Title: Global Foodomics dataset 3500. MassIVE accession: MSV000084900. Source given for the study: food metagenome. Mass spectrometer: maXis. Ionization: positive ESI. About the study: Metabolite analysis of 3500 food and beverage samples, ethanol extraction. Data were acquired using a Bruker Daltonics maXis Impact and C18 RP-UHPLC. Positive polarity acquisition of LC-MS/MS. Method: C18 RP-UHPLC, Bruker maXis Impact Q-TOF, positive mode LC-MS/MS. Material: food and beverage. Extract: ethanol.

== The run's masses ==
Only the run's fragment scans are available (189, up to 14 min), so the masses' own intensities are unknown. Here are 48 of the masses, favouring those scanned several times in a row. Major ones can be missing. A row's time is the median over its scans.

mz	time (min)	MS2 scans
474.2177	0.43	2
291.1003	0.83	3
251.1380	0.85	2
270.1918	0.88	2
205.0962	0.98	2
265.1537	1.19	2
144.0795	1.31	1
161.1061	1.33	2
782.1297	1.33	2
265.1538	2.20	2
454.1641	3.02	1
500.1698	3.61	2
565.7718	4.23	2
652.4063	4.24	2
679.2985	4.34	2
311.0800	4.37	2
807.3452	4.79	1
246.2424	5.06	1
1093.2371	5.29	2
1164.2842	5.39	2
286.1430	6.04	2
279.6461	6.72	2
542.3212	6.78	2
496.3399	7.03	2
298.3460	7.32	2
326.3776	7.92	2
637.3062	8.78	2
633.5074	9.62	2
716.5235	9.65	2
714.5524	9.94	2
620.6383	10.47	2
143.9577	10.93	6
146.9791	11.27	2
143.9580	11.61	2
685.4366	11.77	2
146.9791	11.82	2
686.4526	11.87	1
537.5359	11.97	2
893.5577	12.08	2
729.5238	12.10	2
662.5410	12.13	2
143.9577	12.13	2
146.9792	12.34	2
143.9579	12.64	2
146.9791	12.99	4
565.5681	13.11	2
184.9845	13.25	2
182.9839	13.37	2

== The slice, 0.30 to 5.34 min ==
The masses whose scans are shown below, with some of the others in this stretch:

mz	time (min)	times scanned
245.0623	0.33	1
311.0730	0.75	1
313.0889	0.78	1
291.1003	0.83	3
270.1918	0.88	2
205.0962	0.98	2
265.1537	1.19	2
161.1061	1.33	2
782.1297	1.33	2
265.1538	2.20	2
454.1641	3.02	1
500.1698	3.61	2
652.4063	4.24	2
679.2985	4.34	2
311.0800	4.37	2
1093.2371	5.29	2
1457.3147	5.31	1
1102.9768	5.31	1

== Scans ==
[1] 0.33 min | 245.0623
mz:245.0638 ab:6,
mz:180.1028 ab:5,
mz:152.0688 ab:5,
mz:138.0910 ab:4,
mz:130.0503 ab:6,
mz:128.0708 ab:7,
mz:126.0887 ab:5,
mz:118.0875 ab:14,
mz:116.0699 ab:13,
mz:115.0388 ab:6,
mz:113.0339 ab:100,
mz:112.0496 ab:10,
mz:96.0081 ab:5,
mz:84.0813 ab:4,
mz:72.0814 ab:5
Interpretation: Low-mass fragments fit 115.0388 C5H7O3+. No formula scored well. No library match.

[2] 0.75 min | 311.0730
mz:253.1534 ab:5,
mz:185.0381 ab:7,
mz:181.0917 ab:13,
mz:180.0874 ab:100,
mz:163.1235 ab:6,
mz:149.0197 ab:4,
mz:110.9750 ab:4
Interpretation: Ion formula C12H16NaO8+; adduct and structure open. Another ion of the same compound would help confirm this. Some main peaks are unassigned, so the spectrum may be mixed.

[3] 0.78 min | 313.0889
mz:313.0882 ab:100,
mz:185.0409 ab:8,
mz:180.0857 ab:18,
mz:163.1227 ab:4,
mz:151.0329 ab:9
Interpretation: Ion formula probably C14H17O8+. This scan alone may not settle the call.

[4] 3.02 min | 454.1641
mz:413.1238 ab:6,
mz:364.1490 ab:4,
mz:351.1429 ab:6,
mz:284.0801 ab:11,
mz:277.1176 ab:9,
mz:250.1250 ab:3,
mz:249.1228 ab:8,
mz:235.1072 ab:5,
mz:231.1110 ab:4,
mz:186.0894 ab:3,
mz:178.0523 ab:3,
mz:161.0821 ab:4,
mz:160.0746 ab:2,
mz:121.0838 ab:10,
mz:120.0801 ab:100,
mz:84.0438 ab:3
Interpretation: Likely formula C20H27N3O7S ([M+H]+, ion C20H28N3O7S+). (p = 0.82). Likely class: Carboxylic acids and derivatives.
Fragment ions: m/z 284.0801 C12H16N2O4S+• | m/z 277.1176 C14H17N2O4+ | m/z 249.1228 C13H17N2O3+ | m/z 235.1072 C12H15N2O3+ | m/z 231.1110 C13H15N2O2+ | m/z 120.0801 C8H10N+
Ranked candidates for C20H27N3O7S [M+H]+: C=CC[S+]([O-])CC(NC(=O)C(Cc1ccccc1)NC(=O)CCC(N)C(=O)O)C(=O)O (in silico), p=0.16 | none of these, p=0.84

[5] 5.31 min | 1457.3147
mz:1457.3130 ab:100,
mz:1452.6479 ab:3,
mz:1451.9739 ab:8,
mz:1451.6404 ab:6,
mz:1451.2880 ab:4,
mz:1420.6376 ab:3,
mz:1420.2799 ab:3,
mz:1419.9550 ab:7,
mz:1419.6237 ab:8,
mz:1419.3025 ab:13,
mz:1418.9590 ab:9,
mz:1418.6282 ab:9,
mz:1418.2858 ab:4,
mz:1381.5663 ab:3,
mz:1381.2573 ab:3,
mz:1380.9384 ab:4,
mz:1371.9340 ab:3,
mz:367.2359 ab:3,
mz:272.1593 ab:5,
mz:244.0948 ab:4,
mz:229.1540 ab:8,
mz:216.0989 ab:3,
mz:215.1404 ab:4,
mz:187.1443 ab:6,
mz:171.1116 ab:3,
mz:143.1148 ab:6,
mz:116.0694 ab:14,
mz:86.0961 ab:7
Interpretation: Low-mass fragments fit 116.0694 C5H10NO2+, 86.0961 C5H12N+. No formula scored well. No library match.

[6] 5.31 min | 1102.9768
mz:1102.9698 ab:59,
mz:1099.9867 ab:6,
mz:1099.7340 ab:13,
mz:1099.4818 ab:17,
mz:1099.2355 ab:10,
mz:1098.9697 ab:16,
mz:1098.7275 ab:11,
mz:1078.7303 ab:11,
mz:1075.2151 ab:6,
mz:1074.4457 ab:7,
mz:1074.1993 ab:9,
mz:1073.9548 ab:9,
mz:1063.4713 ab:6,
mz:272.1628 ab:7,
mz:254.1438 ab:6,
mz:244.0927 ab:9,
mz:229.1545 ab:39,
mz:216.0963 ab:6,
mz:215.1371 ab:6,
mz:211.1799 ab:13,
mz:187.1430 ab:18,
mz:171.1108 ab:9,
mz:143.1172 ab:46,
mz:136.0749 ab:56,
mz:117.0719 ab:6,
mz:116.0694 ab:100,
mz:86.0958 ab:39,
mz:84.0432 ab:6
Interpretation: Low-mass fragments fit 116.0694 C5H10NO2+, 86.0958 C5H12N+. No formula scored well. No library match.

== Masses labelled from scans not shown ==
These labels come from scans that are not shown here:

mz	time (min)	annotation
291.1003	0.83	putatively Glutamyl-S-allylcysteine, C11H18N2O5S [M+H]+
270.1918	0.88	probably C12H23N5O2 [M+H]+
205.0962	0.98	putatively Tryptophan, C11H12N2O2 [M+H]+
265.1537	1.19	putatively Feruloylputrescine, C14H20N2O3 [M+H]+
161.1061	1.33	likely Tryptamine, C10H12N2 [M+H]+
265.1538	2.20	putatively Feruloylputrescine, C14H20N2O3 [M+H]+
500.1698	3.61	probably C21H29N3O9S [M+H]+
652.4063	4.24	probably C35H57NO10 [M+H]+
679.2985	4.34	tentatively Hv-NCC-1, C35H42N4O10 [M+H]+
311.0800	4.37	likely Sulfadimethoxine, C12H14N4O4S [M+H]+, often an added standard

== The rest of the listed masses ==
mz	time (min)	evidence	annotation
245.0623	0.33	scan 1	unassigned
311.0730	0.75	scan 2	probably C12H16NaO8+ (the spectrum may be mixed)
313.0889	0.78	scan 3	tentatively C14H17O8+
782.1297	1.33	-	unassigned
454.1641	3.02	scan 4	probably C20H27N3O7S [M+H]+
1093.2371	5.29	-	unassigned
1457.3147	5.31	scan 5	unassigned
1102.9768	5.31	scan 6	unassigned